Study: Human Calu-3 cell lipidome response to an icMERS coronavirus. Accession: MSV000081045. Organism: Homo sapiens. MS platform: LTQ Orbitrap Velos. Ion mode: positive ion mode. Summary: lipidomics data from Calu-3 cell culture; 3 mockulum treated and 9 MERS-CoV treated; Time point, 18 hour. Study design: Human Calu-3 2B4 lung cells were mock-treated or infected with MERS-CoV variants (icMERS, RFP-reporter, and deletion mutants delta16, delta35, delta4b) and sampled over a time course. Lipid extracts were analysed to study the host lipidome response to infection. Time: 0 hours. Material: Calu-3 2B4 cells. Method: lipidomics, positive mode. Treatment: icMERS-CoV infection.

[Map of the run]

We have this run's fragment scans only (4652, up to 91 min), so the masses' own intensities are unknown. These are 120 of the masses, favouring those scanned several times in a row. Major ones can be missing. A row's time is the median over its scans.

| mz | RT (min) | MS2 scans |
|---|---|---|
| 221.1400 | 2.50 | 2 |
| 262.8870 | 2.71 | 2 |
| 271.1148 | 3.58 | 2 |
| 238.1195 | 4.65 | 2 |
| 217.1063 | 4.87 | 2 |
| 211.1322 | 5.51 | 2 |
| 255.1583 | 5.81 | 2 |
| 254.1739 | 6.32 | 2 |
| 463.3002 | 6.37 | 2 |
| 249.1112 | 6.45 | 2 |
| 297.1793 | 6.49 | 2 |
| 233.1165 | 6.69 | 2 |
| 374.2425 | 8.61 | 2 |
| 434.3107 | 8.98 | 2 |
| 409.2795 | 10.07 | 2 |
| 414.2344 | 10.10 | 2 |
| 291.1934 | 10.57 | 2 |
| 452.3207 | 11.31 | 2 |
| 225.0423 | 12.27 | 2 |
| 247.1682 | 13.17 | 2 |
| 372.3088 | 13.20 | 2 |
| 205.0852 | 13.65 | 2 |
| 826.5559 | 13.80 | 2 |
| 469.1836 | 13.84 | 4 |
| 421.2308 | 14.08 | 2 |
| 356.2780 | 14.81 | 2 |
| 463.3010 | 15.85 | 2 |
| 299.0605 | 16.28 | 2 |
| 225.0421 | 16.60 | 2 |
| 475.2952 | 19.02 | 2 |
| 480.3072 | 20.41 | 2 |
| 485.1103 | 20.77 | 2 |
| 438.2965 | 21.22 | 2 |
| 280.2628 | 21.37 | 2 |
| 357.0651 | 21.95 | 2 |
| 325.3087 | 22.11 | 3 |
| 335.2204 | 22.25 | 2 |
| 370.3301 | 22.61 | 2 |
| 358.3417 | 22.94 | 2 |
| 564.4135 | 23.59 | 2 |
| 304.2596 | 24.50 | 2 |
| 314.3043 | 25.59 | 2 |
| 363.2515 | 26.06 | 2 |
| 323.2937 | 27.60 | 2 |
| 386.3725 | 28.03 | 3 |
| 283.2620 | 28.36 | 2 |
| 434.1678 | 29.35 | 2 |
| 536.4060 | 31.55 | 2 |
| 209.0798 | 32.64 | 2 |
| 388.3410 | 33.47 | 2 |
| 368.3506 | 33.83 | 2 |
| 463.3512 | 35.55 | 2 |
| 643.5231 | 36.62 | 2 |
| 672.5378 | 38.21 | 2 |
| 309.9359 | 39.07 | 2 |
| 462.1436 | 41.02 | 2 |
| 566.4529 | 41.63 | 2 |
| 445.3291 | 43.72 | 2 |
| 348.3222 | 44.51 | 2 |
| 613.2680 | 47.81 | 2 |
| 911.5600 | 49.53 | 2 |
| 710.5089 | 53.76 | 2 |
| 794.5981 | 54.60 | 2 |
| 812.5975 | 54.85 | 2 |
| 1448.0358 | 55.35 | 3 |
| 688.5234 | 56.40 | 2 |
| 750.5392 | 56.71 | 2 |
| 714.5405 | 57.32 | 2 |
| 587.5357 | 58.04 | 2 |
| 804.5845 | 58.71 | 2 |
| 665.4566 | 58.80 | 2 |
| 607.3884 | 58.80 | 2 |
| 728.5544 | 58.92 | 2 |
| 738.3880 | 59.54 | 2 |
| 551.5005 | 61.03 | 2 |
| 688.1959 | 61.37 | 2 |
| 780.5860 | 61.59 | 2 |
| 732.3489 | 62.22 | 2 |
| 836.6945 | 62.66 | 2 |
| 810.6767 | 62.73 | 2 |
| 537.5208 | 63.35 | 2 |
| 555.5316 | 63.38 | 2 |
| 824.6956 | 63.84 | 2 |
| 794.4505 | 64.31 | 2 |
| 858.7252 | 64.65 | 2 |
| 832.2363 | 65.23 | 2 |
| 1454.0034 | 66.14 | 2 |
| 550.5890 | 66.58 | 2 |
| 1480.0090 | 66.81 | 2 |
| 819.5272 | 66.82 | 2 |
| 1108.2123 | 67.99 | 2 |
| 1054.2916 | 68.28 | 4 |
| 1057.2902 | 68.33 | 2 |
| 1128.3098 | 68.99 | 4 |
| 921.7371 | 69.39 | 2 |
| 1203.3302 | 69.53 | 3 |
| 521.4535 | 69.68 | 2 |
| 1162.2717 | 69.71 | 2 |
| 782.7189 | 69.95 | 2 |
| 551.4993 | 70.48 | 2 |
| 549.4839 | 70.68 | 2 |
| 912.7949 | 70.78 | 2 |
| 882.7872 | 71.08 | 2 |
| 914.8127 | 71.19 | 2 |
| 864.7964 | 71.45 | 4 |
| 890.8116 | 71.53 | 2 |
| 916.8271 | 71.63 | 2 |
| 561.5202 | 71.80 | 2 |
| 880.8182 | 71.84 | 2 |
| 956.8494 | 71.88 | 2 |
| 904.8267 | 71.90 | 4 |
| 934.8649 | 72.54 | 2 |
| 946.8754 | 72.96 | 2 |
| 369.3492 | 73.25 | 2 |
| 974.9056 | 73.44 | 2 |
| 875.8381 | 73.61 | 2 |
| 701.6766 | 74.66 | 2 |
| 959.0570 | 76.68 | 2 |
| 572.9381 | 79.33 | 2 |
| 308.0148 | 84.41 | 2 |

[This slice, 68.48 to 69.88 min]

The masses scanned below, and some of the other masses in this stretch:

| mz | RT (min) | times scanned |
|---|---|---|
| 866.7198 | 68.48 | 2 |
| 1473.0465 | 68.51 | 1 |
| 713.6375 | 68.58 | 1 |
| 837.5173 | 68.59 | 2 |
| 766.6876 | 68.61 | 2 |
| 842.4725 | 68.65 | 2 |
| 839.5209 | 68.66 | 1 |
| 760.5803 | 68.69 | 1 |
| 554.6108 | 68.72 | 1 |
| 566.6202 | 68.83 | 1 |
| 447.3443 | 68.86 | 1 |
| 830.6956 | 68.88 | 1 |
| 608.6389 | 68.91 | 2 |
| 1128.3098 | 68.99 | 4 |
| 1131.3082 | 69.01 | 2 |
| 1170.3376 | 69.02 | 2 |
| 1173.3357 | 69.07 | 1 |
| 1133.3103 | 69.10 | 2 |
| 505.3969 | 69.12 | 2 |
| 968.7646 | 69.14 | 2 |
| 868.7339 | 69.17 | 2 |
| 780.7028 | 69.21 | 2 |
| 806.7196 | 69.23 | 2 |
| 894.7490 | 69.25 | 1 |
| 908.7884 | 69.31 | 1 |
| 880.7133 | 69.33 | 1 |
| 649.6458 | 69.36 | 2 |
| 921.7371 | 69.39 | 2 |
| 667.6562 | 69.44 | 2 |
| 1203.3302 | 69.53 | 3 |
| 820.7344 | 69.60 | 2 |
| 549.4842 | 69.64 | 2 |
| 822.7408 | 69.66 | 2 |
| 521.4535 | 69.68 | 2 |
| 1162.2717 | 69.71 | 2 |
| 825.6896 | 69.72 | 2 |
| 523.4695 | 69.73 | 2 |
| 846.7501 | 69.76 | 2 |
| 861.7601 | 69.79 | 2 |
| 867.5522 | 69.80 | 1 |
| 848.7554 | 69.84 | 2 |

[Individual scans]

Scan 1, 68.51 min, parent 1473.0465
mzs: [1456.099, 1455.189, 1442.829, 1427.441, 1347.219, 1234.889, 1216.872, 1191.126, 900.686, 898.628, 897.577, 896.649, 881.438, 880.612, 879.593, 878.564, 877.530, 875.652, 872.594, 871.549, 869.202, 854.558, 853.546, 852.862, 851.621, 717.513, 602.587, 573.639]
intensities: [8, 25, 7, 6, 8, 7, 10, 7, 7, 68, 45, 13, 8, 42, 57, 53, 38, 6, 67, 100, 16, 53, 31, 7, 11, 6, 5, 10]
Ion formula probably C81H152NO17P2+. Much of the strong signal is not assigned to this ion.

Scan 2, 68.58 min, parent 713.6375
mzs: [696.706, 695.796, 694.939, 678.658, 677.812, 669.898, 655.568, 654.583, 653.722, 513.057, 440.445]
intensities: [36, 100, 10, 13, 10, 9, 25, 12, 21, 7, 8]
Ion formula probably C45H86NaO4+. Another ion of the same compound would help confirm this.

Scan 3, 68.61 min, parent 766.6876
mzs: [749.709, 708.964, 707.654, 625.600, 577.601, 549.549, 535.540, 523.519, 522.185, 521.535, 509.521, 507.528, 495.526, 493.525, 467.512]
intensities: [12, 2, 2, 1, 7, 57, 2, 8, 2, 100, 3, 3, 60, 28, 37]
Ion formula C47H92NO6+; adduct and structure open. This scan alone may not settle the call.

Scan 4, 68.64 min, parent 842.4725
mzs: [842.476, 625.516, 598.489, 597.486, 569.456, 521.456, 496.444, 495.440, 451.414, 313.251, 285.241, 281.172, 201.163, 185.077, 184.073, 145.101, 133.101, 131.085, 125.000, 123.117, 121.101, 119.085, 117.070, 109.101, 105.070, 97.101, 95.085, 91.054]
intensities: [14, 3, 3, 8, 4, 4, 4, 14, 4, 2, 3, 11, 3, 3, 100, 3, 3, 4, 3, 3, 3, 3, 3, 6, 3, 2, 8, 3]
Low-mass fragments fit 109.101 C8H13+, 95.085 C7H11+.

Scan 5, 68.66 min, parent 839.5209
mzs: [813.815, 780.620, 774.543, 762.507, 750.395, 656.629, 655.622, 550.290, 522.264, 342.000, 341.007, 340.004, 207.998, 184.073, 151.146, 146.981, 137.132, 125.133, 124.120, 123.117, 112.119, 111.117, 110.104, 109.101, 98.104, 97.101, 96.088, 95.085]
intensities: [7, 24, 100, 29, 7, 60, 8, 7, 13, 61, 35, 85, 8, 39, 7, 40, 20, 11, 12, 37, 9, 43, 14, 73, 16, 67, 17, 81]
Low-mass fragments fit 137.132 C10H17+, 125.133 C9H17+, 123.117 C9H15+, 111.117 C8H15+, 109.101 C8H13+, 97.101 C7H13+, 95.085 C7H11+.

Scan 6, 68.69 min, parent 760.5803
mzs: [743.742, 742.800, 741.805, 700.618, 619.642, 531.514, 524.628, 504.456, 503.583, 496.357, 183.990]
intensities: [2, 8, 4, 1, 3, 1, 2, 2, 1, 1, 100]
Ion formula C42H83NO8P+; adduct and structure open. This scan alone may not settle the call. Much of the strong signal is not assigned to this ion.

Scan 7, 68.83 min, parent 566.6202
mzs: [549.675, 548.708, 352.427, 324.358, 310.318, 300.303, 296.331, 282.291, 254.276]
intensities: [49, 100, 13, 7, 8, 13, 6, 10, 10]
Ion formula C38H80NO+; adduct and structure open. This scan alone may not settle the call.

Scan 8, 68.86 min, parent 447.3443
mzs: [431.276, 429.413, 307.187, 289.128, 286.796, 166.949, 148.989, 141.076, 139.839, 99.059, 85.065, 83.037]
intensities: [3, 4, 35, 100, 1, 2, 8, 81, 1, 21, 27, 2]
Ion formula probably C28H47O4+. This scan alone may not settle the call. Much of the strong signal is not assigned to this ion.

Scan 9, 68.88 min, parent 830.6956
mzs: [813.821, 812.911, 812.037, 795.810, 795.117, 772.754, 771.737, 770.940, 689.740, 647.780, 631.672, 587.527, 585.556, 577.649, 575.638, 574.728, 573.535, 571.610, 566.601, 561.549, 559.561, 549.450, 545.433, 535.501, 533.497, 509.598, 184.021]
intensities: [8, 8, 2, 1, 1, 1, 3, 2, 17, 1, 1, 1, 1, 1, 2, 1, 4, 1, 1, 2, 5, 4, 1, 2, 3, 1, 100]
Ion formula probably C48H97NO7P+. This scan alone may not settle the call. Much of the strong signal is not assigned to this ion.

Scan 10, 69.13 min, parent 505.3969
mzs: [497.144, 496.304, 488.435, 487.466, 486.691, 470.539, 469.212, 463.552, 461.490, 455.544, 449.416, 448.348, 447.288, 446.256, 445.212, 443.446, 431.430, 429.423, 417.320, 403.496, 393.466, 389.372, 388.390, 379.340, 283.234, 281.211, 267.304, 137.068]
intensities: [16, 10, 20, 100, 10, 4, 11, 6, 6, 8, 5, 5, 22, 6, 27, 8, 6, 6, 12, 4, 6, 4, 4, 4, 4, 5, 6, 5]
Ion formula probably C30H53N2O4+. This scan alone may not settle the call.

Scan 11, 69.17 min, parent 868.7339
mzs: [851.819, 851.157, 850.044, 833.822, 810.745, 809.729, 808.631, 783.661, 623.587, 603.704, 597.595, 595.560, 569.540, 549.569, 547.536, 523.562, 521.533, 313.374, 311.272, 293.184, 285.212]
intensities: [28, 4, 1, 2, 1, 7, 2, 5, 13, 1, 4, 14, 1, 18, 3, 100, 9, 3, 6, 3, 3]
Ion formula probably C55H98NO6+.

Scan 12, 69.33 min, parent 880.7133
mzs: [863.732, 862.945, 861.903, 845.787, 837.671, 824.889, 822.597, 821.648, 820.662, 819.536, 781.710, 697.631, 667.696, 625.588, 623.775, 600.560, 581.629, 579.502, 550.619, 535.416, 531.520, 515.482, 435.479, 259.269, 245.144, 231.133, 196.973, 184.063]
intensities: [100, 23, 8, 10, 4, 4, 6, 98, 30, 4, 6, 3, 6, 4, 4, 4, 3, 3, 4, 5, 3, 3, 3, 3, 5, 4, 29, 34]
Ion formula probably C52H99NO7P+. This scan alone may not settle the call.

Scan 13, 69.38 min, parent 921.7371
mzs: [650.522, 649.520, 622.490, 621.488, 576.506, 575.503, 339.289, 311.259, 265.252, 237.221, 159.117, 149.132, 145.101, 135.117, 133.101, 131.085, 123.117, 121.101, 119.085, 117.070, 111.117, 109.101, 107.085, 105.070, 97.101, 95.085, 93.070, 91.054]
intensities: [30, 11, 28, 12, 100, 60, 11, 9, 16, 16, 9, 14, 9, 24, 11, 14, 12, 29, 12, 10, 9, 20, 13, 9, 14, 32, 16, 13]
Ion formula probably C54H102N2O7P+. Another ion of the same compound would help confirm this.
Assigned peaks: 91.054: C7H7+; 93.070: C7H9+; 95.085: C7H11+; 97.101: C7H13+; 105.070: C8H9+; 107.085: C8H11+; 109.101: C8H13+; 111.117: C8H15+; 117.070: C9H9+; 119.085: C9H11+; 121.101: C9H13+; 123.117: C9H15+; 131.085: C10H11+; 133.101: C10H13+; 135.117: C10H15+; 145.101: C11H13+; 149.132: C11H17+; 159.117: C12H15+; 237.221: C16H29O+; 265.252: C18H33O+; 311.259: C19H35O3+; 339.289: C21H39O3+; 649.520: C39H72NO4P+•

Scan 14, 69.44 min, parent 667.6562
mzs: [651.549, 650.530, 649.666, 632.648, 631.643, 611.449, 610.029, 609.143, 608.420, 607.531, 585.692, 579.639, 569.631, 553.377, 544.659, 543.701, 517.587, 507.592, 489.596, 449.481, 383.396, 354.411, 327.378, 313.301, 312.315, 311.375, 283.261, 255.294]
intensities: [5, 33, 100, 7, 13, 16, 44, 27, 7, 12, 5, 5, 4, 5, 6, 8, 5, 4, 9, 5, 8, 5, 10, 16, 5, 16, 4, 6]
Ion formula probably C43H87O4+. This scan alone may not settle the call.

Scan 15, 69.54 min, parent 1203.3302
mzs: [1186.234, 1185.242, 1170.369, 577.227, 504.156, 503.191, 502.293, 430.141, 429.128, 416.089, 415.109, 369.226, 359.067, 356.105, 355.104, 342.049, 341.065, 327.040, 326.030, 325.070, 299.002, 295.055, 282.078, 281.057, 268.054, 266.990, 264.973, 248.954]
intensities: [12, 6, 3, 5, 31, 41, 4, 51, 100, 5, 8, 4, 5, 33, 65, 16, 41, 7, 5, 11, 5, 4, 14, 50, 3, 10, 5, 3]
Reads as siloxane background ion. This scan alone may not settle the call.

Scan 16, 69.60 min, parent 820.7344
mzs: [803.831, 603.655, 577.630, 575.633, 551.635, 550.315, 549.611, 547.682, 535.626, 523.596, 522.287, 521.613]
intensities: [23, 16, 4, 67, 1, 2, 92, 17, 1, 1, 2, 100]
Ion formula probably C51H98NO6+. This scan alone may not settle the call.

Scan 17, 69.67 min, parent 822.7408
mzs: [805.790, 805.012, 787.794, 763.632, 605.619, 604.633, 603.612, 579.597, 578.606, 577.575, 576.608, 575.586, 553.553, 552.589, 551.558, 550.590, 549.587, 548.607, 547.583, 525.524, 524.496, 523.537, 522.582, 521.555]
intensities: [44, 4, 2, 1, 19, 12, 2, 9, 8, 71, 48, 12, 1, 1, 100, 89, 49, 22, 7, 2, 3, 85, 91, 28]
Ion formula probably C51H98NO6+. The selected precursor is its M+2 isotope peak.

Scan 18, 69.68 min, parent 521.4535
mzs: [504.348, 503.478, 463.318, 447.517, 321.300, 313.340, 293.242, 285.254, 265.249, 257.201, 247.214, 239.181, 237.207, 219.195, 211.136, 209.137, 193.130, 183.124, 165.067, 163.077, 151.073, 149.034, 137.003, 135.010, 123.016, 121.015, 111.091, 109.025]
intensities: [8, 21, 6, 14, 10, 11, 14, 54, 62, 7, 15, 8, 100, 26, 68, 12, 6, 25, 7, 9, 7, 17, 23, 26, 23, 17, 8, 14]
Ion formula C33H61O4+; adduct and structure open. This scan alone may not settle the call.

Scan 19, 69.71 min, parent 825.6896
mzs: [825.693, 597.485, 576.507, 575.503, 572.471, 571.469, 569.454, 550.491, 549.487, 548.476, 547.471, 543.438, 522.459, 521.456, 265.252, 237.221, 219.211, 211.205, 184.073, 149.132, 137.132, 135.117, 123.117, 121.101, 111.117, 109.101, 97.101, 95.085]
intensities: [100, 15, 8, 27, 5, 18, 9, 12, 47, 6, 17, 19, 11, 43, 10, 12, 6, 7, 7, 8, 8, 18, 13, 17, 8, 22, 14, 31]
Likely formula C51H94O6 ([M+Na]+, ion C51H94NaO6+). Class: Glycerolipids.
Assigned peaks: 95.085: C7H11+; 97.101: C7H13+; 109.101: C8H13+; 111.117: C8H15+; 121.101: C9H13+; 123.117: C9H15+; 135.117: C10H15+; 137.132: C10H17+; 149.132: C11H17+; 211.205: C14H27O+; 219.211: C16H27+; 237.221: C16H29O+; 265.252: C18H33O+; 569.454: C35H62NaO4+; 597.485: C37H66NaO4+; 825.693: precursor

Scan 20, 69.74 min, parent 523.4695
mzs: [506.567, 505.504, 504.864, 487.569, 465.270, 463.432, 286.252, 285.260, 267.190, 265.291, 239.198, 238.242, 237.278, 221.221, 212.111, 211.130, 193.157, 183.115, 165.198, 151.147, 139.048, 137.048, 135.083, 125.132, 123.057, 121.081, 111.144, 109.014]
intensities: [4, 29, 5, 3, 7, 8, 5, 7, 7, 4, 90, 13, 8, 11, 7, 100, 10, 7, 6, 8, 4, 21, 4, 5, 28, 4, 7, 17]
Ion formula C33H63O4+; adduct and structure open. This scan alone may not settle the call.

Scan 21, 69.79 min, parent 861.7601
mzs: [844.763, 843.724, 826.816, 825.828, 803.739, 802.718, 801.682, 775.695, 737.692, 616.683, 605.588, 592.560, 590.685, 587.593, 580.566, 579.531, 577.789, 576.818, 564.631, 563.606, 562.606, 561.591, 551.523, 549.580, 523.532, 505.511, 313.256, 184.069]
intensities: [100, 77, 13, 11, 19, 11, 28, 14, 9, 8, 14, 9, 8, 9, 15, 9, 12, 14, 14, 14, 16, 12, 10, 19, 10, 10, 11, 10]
Ion formula probably C53H101N2O6+. Another ion of the same compound would help confirm this.

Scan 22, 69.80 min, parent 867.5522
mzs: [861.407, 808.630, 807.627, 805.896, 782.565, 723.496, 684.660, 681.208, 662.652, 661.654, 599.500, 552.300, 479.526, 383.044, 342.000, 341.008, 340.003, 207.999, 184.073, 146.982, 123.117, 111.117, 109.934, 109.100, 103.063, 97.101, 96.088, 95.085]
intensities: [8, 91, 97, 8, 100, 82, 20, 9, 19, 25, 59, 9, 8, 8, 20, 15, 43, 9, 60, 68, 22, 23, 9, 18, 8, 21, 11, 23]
Low-mass fragments fit 123.117 C9H15+, 111.117 C8H15+, 109.100 C8H13+, 97.101 C7H13+, 95.085 C7H11+.

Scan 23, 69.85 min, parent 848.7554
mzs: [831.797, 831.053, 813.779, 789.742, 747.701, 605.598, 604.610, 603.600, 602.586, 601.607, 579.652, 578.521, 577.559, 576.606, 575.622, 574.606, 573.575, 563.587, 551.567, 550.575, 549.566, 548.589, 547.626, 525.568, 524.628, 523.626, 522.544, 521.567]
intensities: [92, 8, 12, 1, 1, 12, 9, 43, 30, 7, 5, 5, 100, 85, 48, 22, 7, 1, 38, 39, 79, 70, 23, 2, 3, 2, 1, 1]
Ion formula probably C53H100NO6+. The selected precursor is its M+2 isotope peak.

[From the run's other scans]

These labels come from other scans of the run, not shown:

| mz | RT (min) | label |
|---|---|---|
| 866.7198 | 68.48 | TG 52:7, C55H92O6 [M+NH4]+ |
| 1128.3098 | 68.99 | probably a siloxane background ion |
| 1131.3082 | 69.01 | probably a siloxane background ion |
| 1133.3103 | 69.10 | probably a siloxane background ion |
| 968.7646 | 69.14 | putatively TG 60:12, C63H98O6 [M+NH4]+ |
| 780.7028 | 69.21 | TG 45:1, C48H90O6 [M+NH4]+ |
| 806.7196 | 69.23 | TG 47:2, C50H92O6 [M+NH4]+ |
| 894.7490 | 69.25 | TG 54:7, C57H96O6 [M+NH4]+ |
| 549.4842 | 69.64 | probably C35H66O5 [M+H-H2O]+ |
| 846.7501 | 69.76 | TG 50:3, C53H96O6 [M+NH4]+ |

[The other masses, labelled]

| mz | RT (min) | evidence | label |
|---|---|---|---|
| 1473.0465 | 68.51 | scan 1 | tentatively C81H152NO17P2+ (the spectrum may be mixed) |
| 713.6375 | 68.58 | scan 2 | tentatively C45H86NaO4+ |
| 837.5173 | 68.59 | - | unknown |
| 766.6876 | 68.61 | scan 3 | probably C47H92NO6+ |
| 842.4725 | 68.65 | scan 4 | unknown |
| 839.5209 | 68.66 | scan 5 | unknown |
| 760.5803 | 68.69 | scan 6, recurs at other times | probably C42H83NO8P+ (the spectrum may be mixed) (perhaps background, or a peak's tail) |
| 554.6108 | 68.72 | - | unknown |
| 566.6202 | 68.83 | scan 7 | probably C38H80NO+ |
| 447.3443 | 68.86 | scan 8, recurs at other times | tentatively C28H47O4+ (the spectrum may be mixed) (perhaps background, or a peak's tail) |
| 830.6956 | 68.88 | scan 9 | tentatively C48H97NO7P+ (the spectrum may be mixed) |
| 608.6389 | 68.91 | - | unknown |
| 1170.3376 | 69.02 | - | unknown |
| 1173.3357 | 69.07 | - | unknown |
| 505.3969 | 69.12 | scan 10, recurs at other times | tentatively C30H53N2O4+ (perhaps background, or a peak's tail) |
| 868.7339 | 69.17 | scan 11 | tentatively C55H98NO6+ |
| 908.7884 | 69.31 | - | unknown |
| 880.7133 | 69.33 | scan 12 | tentatively C52H99NO7P+ |
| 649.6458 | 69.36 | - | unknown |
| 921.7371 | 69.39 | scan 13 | tentatively C54H102N2O7P+ |
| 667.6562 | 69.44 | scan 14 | tentatively C43H87O4+ |
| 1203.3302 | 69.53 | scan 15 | probably a siloxane background ion |
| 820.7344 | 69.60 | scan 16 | tentatively C51H98NO6+ |
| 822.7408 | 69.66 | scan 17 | perhaps an isotope peak of C51H98NO6+ |
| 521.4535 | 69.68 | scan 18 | probably C33H61O4+ |
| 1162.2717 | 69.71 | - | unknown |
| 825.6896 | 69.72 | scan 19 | probably C51H94O6 [M+Na]+ |
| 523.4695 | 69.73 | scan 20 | probably C33H63O4+ |
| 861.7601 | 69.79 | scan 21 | tentatively C53H101N2O6+ |
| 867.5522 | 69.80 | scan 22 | unknown |
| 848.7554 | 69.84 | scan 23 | perhaps an isotope peak of C53H100NO6+ |